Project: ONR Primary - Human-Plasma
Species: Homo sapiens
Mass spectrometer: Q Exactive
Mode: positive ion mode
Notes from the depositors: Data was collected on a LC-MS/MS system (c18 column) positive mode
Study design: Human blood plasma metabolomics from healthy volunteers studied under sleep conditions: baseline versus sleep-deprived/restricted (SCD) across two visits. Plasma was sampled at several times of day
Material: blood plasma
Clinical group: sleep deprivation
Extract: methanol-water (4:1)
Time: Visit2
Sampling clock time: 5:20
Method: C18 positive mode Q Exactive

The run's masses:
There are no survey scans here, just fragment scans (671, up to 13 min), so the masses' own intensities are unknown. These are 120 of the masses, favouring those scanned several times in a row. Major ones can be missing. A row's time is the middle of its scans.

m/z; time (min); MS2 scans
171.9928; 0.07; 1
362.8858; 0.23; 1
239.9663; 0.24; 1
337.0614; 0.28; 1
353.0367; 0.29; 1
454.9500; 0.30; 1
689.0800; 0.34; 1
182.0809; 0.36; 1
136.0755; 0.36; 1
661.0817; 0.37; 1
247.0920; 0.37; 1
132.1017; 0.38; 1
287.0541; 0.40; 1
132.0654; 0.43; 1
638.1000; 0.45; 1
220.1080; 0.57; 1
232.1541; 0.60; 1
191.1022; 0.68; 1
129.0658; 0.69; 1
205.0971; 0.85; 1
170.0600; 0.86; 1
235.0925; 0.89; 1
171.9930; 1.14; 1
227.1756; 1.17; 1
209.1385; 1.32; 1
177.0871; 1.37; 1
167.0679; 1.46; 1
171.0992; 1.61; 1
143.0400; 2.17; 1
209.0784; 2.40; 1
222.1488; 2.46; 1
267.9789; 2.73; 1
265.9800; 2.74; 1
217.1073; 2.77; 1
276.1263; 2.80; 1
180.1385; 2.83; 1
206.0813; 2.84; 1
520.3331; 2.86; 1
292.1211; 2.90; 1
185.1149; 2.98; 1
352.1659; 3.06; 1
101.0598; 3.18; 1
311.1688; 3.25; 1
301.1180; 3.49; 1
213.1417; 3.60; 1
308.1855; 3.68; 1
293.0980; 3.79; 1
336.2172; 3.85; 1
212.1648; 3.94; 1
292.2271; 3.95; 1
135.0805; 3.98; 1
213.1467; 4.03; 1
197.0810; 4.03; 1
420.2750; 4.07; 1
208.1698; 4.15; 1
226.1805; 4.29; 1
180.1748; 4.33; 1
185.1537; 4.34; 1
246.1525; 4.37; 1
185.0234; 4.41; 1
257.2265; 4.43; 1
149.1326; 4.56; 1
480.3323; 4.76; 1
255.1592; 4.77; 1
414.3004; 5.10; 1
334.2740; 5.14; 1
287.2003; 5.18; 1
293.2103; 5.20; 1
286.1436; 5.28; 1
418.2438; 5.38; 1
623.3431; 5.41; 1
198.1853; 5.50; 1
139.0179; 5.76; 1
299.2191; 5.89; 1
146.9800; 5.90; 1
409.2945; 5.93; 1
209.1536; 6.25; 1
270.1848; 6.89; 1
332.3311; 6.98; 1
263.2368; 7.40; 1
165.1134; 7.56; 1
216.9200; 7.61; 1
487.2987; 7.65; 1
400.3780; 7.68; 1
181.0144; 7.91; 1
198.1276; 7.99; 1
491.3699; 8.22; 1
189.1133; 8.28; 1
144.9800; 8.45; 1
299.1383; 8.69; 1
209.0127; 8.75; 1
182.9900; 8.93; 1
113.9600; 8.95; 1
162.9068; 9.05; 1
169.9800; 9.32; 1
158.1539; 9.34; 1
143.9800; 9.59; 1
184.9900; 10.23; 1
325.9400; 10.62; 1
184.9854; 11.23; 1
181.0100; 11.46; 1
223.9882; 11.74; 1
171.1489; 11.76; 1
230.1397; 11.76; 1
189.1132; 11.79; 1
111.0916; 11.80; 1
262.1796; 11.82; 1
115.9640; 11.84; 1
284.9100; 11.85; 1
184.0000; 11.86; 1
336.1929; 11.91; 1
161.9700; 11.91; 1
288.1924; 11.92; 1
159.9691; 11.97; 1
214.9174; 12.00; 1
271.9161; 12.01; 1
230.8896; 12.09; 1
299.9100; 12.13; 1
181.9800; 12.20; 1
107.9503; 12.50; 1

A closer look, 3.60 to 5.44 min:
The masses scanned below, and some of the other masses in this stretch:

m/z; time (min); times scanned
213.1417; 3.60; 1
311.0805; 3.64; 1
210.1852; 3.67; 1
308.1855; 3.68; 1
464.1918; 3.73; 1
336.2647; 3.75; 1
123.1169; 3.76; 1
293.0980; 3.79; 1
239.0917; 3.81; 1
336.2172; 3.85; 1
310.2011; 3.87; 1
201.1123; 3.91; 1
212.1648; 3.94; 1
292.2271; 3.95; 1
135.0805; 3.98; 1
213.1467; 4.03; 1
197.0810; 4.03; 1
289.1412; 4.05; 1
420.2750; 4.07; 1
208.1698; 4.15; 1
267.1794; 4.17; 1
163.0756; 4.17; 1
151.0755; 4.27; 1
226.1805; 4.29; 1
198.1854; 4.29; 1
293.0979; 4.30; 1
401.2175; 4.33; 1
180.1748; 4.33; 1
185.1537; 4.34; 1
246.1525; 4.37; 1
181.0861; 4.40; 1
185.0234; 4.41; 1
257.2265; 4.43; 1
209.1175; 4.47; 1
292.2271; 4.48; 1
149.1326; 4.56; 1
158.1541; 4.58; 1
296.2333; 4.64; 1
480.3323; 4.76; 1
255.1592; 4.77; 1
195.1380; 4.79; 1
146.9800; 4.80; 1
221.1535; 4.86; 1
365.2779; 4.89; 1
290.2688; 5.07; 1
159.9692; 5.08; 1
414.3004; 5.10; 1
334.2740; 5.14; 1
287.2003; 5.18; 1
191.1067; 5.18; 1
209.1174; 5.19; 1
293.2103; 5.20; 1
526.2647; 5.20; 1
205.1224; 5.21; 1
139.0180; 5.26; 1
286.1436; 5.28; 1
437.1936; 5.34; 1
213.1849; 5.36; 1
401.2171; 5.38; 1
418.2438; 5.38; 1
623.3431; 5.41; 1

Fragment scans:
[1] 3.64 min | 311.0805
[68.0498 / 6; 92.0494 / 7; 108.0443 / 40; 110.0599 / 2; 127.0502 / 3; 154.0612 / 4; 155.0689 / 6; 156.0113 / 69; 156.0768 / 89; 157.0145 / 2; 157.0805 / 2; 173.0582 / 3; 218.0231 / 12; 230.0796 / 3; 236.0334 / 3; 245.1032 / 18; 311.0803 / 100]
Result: C12H14N4O4S, seen as [M+H]+. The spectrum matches Sulfadimethoxine, c1c(NS(=O)(=O)c2ccc(N)cc2)nc(OC)nc1OC (MSI level 2). The isomer Sulfadoxine (COc1ncnc(NS(=O)(=O)c2ccc(N)cc2)c1OC) fits about as well.
Peak formulas, by exact mass: 311.0803 precursor | 245.1032 C12H13N4O2+ loss of H2O2S | 218.0231 C6H8N3O4S+ loss of C6H7N | 156.0768 C6H10N3O2+ | 156.0113 C6H6NO2S+ | 154.0612 C6H8N3O2+ | 127.0502 C5H7N2O2+ | 110.0599 C6H8NO+ | 108.0443 C6H6NO+ | 92.0494 C6H6N+

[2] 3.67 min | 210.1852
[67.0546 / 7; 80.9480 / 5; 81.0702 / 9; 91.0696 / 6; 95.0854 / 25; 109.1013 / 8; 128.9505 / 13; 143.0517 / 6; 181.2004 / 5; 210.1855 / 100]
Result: The ion is C13H24NO+. Estimated probability 1.00.
Peak formulas, by exact mass: 210.1855 precursor | 109.1013 C8H13+ | 95.0854 C7H11+ | 81.0702 C6H9+ | 67.0546 C5H7+

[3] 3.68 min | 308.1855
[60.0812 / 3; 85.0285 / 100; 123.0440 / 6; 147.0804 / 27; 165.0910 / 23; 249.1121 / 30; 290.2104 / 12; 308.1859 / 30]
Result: The ion is C17H26NO4+. Estimated probability 1.00.
Peak formulas, by exact mass: 308.1859 precursor | 249.1121 C14H17O4+ loss of C3H9N | 165.0910 C10H13O2+ | 147.0804 C10H11O+ | 123.0440 C7H7O2+ | 85.0285 C4H5O2+

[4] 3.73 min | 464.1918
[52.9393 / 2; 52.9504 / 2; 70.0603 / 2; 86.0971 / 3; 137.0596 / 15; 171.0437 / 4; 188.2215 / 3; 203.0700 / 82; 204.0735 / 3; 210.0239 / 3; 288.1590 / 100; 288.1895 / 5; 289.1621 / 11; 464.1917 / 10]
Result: C23H30NO9+; most likely C23H29NO9 as [M+H]+. No structure assigned. Estimated probability 0.97.
Possible structures for C23H29NO9 [M+H]+ (probability): COc1cc(C=CC=CC(=O)N2CCCCC2)ccc1OC1OC(C(=O)O)C(O)C(O)C1O (in silico), p=21% | COc1ccc(C=CC=CC(=O)N2CCCCC2)cc1OC1OC(C(=O)O)C(O)C(O)C1O (in silico), p=3% | other, p=76%
Peak formulas, by exact mass: 464.1917 precursor | 288.1590 C17H22NO3+ | 203.0700 C12H11O3+ | 137.0596 C8H9O2+

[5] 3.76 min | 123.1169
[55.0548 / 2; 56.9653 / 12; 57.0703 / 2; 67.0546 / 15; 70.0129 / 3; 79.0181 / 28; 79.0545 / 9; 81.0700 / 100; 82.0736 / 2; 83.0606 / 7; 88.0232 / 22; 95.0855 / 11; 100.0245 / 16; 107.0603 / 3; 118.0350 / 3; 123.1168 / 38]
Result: The ion is C9H15+. Estimated probability 1.00.
Peak formulas, by exact mass: 123.1168 precursor | 95.0855 C7H11+ loss of C2H4 | 81.0700 C6H9+ loss of C3H6 | 79.0545 C6H7+ loss of C3H8 | 67.0546 C5H7+ loss of C4H8

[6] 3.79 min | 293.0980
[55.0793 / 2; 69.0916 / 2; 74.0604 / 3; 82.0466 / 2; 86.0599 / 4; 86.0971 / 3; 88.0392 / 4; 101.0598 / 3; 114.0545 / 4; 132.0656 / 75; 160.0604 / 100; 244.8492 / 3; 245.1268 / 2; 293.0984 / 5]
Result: EDTA, C10H16N2O8, [M+H]+, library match (level 2). SMILES O=C(O)CN(CCN(CC(=O)O)CC(=O)O)CC(=O)O Regioisomers cannot be ruled out by MS2.
Peak formulas, by exact mass: 293.0984 precursor | 160.0604 C6H10NO4+ | 132.0656 C5H10NO3+ | 114.0545 C5H8NO2+ | 88.0392 C3H6NO2+ | 86.0599 C4H8NO+ | 74.0604 C3H8NO+

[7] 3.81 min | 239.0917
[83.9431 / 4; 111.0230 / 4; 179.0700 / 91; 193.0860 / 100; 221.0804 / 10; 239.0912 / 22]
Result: C12H15O5+; most likely C12H14O5 as [M+H]+. No structure assigned. Estimated probability 0.97.
Possible structures for C12H14O5 [M+H]+ (probability): 3-carboxy-4-methyl-5-propylene-2-furanpropanoic acid, CC=Cc1oc(CCC(=O)O)c(C(=O)O)c1C, p=18% | 3,4-dimethyl-5-carboxyethyl-2-furanacrylic acid, Cc1c(C=CC(=O)O)oc(CCC(=O)O)c1C, p=4% | other, p=78%
Peak formulas, by exact mass: 239.0912 precursor | 221.0804 C12H13O4+ loss of H2O | 193.0860 C11H13O3+ loss of CH2O2 | 179.0700 C10H11O3+ loss of C2H4O2

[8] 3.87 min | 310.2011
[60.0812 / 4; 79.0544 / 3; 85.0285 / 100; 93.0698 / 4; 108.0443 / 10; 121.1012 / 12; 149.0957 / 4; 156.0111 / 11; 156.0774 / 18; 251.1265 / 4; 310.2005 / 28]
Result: Level 3: CAR 10:3 | C17H27NO4 | [M+H]+.
Peak formulas, by exact mass: 310.2005 precursor | 149.0957 C10H13O+ | 121.1012 C9H13+ | 108.0443 C6H6NO+ | 85.0285 C4H5O2+

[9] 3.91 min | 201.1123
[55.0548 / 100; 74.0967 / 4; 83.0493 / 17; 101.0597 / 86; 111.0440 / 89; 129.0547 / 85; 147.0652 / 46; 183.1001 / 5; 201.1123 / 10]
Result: The ion is C10H17O4+. Estimated probability 1.00.
Peak formulas, by exact mass: 201.1123 precursor | 147.0652 C6H11O4+ loss of C4H6 | 129.0547 C6H9O3+ loss of C4H8O | 111.0440 C6H7O2+ loss of C4H10O2 | 101.0597 C5H9O2+ | 83.0493 C5H7O+ | 55.0548 C4H7+

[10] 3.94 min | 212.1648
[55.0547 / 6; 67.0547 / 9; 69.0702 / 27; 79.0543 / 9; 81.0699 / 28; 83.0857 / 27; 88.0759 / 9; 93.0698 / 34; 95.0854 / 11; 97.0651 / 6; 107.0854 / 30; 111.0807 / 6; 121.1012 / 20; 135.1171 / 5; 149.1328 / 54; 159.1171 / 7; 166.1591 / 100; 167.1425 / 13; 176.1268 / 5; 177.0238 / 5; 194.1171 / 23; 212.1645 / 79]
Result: The ion is C12H22NO2+. Estimated probability 1.00.
Peak formulas, by exact mass: 212.1645 precursor | 167.1425 C11H19O+ loss of CH3NO | 166.1591 C11H20N+ loss of CH2O2 | 159.1171 C12H15+ loss of 2 H2O + NH3 | 149.1328 C11H17+ loss of CH5NO2 | 135.1171 C10H15+ loss of C2H7NO2 | 121.1012 C9H13+ loss of C3H9NO2 | 111.0807 C7H11O+ | 107.0854 C8H11+ | 97.0651 C6H9O+ | 95.0854 C7H11+ | 93.0698 C7H9+ | 88.0759 C4H10NO+ | 83.0857 C6H11+ | 81.0699 C6H9+ | 79.0543 C6H7+ | 69.0702 C5H9+ | 67.0547 C5H7+ | 55.0547 C4H7+

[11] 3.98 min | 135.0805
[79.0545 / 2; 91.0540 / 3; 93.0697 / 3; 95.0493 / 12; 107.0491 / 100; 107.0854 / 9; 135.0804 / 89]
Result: The ion is C9H11O+. Estimated probability 1.00.
Peak formulas, by exact mass: 135.0804 precursor | 107.0854 C8H11+ loss of CO | 107.0491 C7H7O+ loss of C2H4 | 95.0493 C6H7O+ loss of C3H4

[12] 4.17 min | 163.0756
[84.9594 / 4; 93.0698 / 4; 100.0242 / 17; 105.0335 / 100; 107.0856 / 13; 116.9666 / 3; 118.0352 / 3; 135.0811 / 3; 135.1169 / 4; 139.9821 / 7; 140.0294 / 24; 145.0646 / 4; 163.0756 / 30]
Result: The ion is C10H11O2+. Estimated probability 0.94.
Possible structures (probability): 3-hydroxypropyl benzoate, O=C(OCCCO)c1ccccc1 as [M+H-H2O]+, p=5% | Benzoylacetone, CC(=O)CC(=O)c1ccccc1 as [M+H]+, p=5% | Allyl benzoate, C=CCOC(=O)c1ccccc1 as [M+H]+, p=4% | other, p=86%
Peak formulas, by exact mass: 163.0756 precursor | 107.0856 C8H11+ loss of C2O2 | 105.0335 C7H5O+ loss of C3H6O | 93.0698 C7H9+ loss of C3H2O2

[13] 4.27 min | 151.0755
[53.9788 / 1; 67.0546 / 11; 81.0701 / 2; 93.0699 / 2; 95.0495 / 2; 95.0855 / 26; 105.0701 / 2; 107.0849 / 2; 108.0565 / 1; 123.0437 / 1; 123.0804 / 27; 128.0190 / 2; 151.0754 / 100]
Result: The ion is C9H11O2+. Estimated probability 1.00.
Peak formulas, by exact mass: 151.0754 precursor | 123.0804 C8H11O+ loss of CO | 123.0437 C7H7O2+ loss of C2H4 | 107.0849 C8H11+ loss of CO2 | 105.0701 C8H9+ loss of CH2O2 | 95.0855 C7H11+ loss of C2O2 | 95.0495 C6H7O+ loss of C3H4O | 93.0699 C7H9+ loss of C2H2O2 | 81.0701 C6H9+ loss of C3H2O2 | 67.0546 C5H7+ loss of C4H4O2

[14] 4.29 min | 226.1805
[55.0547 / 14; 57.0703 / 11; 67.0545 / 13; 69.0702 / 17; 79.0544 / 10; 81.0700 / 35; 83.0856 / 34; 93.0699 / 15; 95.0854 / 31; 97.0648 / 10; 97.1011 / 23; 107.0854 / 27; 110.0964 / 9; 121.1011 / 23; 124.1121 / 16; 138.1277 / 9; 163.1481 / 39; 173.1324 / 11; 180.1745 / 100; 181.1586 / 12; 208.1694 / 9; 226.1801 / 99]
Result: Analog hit: FA 13:1;O2 | [M+H-H2O]+ | delta -0.9840 | +HN -O. That gives C13H24NO2+. Likely change: O replaced by NH (such as acid to amide). The link is tentative.
Peak formulas, by exact mass: 226.1801 precursor | 181.1586 C12H21O+ loss of CH3NO | 180.1745 C12H22N+ loss of CH2O2 | 163.1481 C12H19+ loss of CH5NO2 | 138.1277 C9H16N+ loss of C4H8O2 | 124.1121 C8H14N+ | 121.1011 C9H13+ | 110.0964 C7H12N+ | 107.0854 C8H11+ | 97.1011 C7H13+ | 97.0648 C6H9O+ | 95.0854 C7H11+ | 93.0699 C7H9+ | 83.0856 C6H11+ | 81.0700 C6H9+ | 79.0544 C6H7+ | 69.0702 C5H9+ | 67.0545 C5H7+ | 57.0703 C4H9+ | 55.0547 C4H7+

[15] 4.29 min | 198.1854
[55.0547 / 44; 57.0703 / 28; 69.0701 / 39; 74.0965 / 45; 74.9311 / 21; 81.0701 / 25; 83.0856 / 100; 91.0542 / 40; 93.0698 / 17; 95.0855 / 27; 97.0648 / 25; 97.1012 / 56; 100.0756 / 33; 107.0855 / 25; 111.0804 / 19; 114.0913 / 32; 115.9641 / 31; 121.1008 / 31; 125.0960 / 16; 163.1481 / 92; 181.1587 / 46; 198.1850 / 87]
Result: The ion is C12H24NO+. Estimated probability 1.00. Class: Fatty Acyls.
Possible structures for C12H25NO2 [M+H-H2O]+ (probability): 3-hydroxydodecanamide, CCCCCCCCCC(O)CC(N)=O, p=7% | CCCCCCC(O)CCCCC(N)=O (in silico), p=3% | other, p=90%
Peak formulas, by exact mass: 198.1850 precursor | 181.1587 C12H21O+ loss of NH3 | 163.1481 C12H19+ loss of H2O + NH3 | 125.0960 C8H13O+ loss of C4H11N | 121.1008 C9H13+ | 114.0913 C6H12NO+ loss of C6H12 | 111.0804 C7H11O+ loss of C5H13N | 107.0855 C8H11+ | 100.0756 C5H10NO+ loss of C7H14 | 97.1012 C7H13+ | 97.0648 C6H9O+ | 95.0855 C7H11+ | 93.0698 C7H9+ | 91.0542 C7H7+ | 83.0856 C6H11+ | 81.0701 C6H9+ | 74.0965 C4H12N+ | 69.0701 C5H9+ | 57.0703 C4H9+ | 55.0547 C4H7+

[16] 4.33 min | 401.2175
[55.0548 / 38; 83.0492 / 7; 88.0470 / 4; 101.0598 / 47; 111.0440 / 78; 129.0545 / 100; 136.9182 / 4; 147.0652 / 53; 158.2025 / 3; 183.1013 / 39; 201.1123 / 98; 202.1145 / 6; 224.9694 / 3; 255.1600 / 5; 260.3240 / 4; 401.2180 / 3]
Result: The ion is C20H33O8+. Estimated probability 1.00. Class: Carboxylic acids and derivatives.
Peak formulas, by exact mass: 401.2180 precursor | 255.1600 C14H23O4+ | 201.1123 C10H17O4+ | 183.1013 C10H15O3+ | 147.0652 C6H11O4+ | 129.0545 C6H9O3+ | 111.0440 C6H7O2+ | 101.0598 C5H9O2+ | 83.0492 C5H7O+ | 55.0548 C4H7+

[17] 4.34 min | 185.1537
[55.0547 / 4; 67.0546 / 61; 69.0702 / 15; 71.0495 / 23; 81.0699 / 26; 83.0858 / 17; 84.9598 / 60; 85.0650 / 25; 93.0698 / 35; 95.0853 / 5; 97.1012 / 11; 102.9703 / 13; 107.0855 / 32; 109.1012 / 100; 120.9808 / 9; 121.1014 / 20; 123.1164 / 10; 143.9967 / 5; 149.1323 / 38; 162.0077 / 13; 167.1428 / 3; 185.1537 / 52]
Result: The ion is C11H21O2+. Estimated probability 1.00.
Possible structures (probability): undecane-2,10-dione, CC(=O)CCCCCCCC(C)=O as [M+H]+, p=11% | 4,6-dihydroxy-9-methyldecan-2-one, CC(=O)CC(O)CC(O)CCC(C)C as [M+H-H2O]+, p=4% | other, p=85%
Peak formulas, by exact mass: 185.1537 precursor | 149.1323 C11H17+ loss of 2 H2O | 123.1164 C9H15+ loss of C2H6O2 | 121.1014 C9H13+ | 109.1012 C8H13+ loss of C3H8O2 | 107.0855 C8H11+ | 97.1012 C7H13+ loss of C4H8O2 | 95.0853 C7H11+ loss of C4H10O2 | 93.0698 C7H9+ | 85.0650 C5H9O+ | 83.0858 C6H11+ | 81.0699 C6H9+ | 71.0495 C4H7O+ | 69.0702 C5H9+ | 67.0546 C5H7+

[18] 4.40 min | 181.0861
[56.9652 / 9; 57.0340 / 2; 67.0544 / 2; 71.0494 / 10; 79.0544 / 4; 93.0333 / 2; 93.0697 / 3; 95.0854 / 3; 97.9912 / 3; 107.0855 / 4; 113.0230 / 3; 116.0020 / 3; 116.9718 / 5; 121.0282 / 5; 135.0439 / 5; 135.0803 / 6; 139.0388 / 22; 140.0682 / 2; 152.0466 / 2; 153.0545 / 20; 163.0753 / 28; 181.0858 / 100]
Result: C10H13O3+; most likely C10H12O3 as [M+H]+. No structure assigned. Estimated probability 0.80.
Possible structures for C10H12O3 [M+H]+ (probability): 1-(2,4-Dihydroxyphenyl)-1-butanone, CCCC(=O)c1ccc(O)cc1O, p=7% | 4-hydroxy-6-[(E)-pent-1-enyl]pyran-2-one, CCCC=Cc1cc(O)cc(=O)o1, p=5% | other, p=88%
Peak formulas, by exact mass: 181.0858 precursor | 163.0753 C10H11O2+ loss of H2O | 153.0545 C8H9O3+ loss of C2H4 | 139.0388 C7H7O3+ loss of C3H6 | 135.0803 C9H11O+ loss of CH2O2 | 135.0439 C8H7O2+ loss of C2H6O | 121.0282 C7H5O2+ loss of C3H8O | 113.0230 C5H5O3+ loss of C5H8 | 107.0855 C8H11+ loss of C2H2O3 | 95.0854 C7H11+ loss of C3H2O3 | 93.0697 C7H9+ loss of C3H4O3 | 93.0333 C6H5O+ loss of C4H8O2 | 79.0544 C6H7+ | 71.0494 C4H7O+ | 67.0544 C5H7+ | 57.0340 C3H5O+

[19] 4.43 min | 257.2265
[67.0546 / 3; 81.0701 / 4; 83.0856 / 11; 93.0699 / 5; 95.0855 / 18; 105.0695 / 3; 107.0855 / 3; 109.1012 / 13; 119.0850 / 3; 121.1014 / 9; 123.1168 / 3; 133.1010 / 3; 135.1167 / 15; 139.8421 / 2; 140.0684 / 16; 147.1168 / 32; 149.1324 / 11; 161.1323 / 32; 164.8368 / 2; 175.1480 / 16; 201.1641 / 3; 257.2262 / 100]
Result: The ion is C19H29+. Estimated probability 1.00.
Possible structures (probability): Androstane-3,17-diol, CC12CCC3C(CCC4CC(O)CCC43C)C1CCC2O as [M+H-2H2O]+, p=17% | CC12CCCC1C1CC=C3CC(O)CCC3(C)C1CC2 as [M+H-H2O]+, p=9% | CC12CCCC=C1CCC1C2CCC2(C)C(O)CCC12 as [M+H-H2O]+, p=9% | other, p=65%
Peak formulas, by exact mass: 257.2262 precursor | 201.1641 C15H21+ loss of C4H8 | 175.1480 C13H19+ loss of C6H10 | 161.1323 C12H17+ loss of C7H12 | 149.1324 C11H17+ | 147.1168 C11H15+ | 135.1167 C10H15+ | 133.1010 C10H13+ | 123.1168 C9H15+ | 121.1014 C9H13+ | 119.0850 C9H11+ | 109.1012 C8H13+ | 107.0855 C8H11+ | 105.0695 C8H9+ | 95.0855 C7H11+ | 93.0699 C7H9+ | 83.0856 C6H11+ | 81.0701 C6H9+ | 67.0546 C5H7+

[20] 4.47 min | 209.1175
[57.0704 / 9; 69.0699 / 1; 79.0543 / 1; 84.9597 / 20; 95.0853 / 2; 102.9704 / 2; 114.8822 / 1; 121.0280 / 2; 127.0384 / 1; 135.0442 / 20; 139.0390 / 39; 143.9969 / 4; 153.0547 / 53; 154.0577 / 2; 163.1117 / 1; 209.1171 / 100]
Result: The ion is C12H17O3+. Estimated probability 1.00.
Peak formulas, by exact mass: 209.1171 precursor | 153.0547 C8H9O3+ loss of C4H8 | 139.0390 C7H7O3+ loss of C5H10 | 135.0442 C8H7O2+ loss of C4H10O | 121.0280 C7H5O2+ loss of C5H12O | 57.0704 C4H9+

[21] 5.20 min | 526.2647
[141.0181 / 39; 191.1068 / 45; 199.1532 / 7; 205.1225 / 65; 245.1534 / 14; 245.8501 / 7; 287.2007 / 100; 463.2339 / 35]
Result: C26H40NO10+; most likely C26H36O10 as [M+NH4]+. No structure assigned. Estimated probability 0.93.
Peak formulas, by exact mass: 463.2339 C25H35O8+ loss of CH5NO2 | 287.2007 C19H27O2+ | 245.1534 C16H21O2+ | 205.1225 C13H17O2+ | 191.1068 C12H15O2+ | 141.0181 C6H5O4+

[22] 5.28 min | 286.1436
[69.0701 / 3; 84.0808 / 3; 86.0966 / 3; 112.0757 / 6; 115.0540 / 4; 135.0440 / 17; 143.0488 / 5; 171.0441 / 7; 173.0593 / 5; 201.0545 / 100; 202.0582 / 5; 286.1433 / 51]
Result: [M+H]+, C17H19NO3, O=C(C=CC=Cc1ccc2c(c1)OCO2)N1CCCCC1, Piperine [level 2] Regioisomers cannot be ruled out by MS2.
Peak formulas, by exact mass: 286.1433 precursor | 201.0545 C12H9O3+ loss of C5H11N | 173.0593 C11H9O2+ | 171.0441 C11H7O2+ | 143.0488 C10H7O+ | 135.0440 C8H7O2+ | 115.0540 C9H7+ | 112.0757 C6H10NO+ | 86.0966 C5H12N+ | 84.0808 C5H10N+ tetrahydropyridinium (piperidine type)

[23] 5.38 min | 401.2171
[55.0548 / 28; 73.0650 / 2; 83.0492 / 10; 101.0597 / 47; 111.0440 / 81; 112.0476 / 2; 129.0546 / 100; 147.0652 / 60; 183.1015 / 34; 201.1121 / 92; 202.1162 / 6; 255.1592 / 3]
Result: The ion is C20H33O8+. Estimated probability 1.00.
Peak formulas, by exact mass: 201.1121 C10H17O4+ | 183.1015 C10H15O3+ | 147.0652 C6H11O4+ | 129.0546 C6H9O3+ | 111.0440 C6H7O2+ | 101.0597 C5H9O2+ | 83.0492 C5H7O+ | 55.0548 C4H7+

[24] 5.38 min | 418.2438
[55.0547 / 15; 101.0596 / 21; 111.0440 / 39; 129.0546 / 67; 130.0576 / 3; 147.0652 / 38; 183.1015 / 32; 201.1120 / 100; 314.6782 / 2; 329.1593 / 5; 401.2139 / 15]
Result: The ion is C20H36NO8+. Estimated probability 1.00.
Peak formulas, by exact mass: 329.1593 C16H25O7+ loss of C4H11NO | 201.1120 C10H17O4+ | 183.1015 C10H15O3+ | 147.0652 C6H11O4+ | 129.0546 C6H9O3+ | 111.0440 C6H7O2+ | 101.0596 C5H9O2+ | 55.0547 C4H7+

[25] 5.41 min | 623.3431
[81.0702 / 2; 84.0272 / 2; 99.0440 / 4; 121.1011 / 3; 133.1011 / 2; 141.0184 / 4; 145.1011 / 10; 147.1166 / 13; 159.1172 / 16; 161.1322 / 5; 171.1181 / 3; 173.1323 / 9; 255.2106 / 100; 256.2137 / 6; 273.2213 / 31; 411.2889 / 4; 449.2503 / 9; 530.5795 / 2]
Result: C33H51O11+; most likely C33H50O11 as [M+H]+. No structure assigned. Estimated probability 0.95. Class: Steroids and steroid derivatives.
Possible structures for C33H50O11 [M+H]+ (probability): CC1C2C(CC3C4CCC5CC(OC6OC(C(=O)O)C(O)C(O)C6O)CCC5(C)C4CCC32C)OC12CCC(C(=O)O)CO2 (in silico), p=14% | other, p=86%
Peak formulas, by exact mass: 411.2889 C27H39O3+ | 273.2213 C19H29O+ | 255.2106 C19H27+ | 173.1323 C13H17+ | 161.1322 C12H17+ | 159.1172 C12H15+ | 147.1166 C11H15+ | 145.1011 C11H13+ | 141.0184 C6H5O4+

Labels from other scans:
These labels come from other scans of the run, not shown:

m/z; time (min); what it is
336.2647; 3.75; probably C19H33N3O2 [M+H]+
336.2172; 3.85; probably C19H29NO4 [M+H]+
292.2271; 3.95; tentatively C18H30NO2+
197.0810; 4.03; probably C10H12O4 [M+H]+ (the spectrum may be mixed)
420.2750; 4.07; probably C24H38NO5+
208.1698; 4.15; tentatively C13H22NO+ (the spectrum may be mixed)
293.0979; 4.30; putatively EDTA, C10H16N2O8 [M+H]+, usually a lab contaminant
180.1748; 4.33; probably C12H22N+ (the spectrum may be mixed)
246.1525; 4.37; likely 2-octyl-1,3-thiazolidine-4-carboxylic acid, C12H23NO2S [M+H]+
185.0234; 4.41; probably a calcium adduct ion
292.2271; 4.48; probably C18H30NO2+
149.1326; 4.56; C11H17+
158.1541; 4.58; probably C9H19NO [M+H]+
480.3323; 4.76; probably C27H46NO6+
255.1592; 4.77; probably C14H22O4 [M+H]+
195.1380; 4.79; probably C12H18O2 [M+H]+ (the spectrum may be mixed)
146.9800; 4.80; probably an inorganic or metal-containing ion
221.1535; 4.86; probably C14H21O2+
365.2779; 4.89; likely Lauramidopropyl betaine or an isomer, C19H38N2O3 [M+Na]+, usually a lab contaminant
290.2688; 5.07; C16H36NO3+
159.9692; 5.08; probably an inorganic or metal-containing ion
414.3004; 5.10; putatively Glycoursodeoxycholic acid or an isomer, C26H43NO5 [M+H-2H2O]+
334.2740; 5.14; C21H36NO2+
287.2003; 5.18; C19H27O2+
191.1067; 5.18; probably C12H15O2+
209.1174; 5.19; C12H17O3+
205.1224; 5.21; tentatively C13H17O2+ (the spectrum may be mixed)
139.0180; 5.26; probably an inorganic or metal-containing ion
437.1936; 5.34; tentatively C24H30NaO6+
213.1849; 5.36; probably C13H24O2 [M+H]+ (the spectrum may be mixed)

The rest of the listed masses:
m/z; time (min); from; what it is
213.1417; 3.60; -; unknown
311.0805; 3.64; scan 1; putatively Sulfadimethoxine or an isomer, C12H14N4O4S [M+H]+, often an added standard
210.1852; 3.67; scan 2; C13H24NO+
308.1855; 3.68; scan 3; C17H26NO4+
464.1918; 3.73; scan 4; probably C23H29NO9 [M+H]+
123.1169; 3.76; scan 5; C9H15+
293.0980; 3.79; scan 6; putatively EDTA, C10H16N2O8 [M+H]+, usually a lab contaminant
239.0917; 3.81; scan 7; probably C12H14O5 [M+H]+
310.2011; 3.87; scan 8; CAR 10:3, C17H27NO4 [M+H]+
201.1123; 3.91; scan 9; C10H17O4+
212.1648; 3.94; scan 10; C12H22NO2+
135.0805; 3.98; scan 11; C9H11O+
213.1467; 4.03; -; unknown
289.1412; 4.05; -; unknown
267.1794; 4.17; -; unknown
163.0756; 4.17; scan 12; C10H11O2+
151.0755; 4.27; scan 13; C9H11O2+
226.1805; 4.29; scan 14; C13H24NO2+
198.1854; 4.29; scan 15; C12H24NO+
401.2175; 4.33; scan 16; C20H33O8+
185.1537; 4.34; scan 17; C11H21O2+
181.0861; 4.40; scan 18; probably C10H12O3 [M+H]+
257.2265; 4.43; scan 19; C19H29+
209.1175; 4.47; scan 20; C12H17O3+
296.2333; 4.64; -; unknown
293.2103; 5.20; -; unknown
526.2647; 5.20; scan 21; probably C26H36O10 [M+NH4]+
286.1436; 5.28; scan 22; putatively Piperine, C17H19NO3 [M+H]+
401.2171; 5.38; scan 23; C20H33O8+
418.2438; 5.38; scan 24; C20H36NO8+
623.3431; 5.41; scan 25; probably C33H50O11 [M+H]+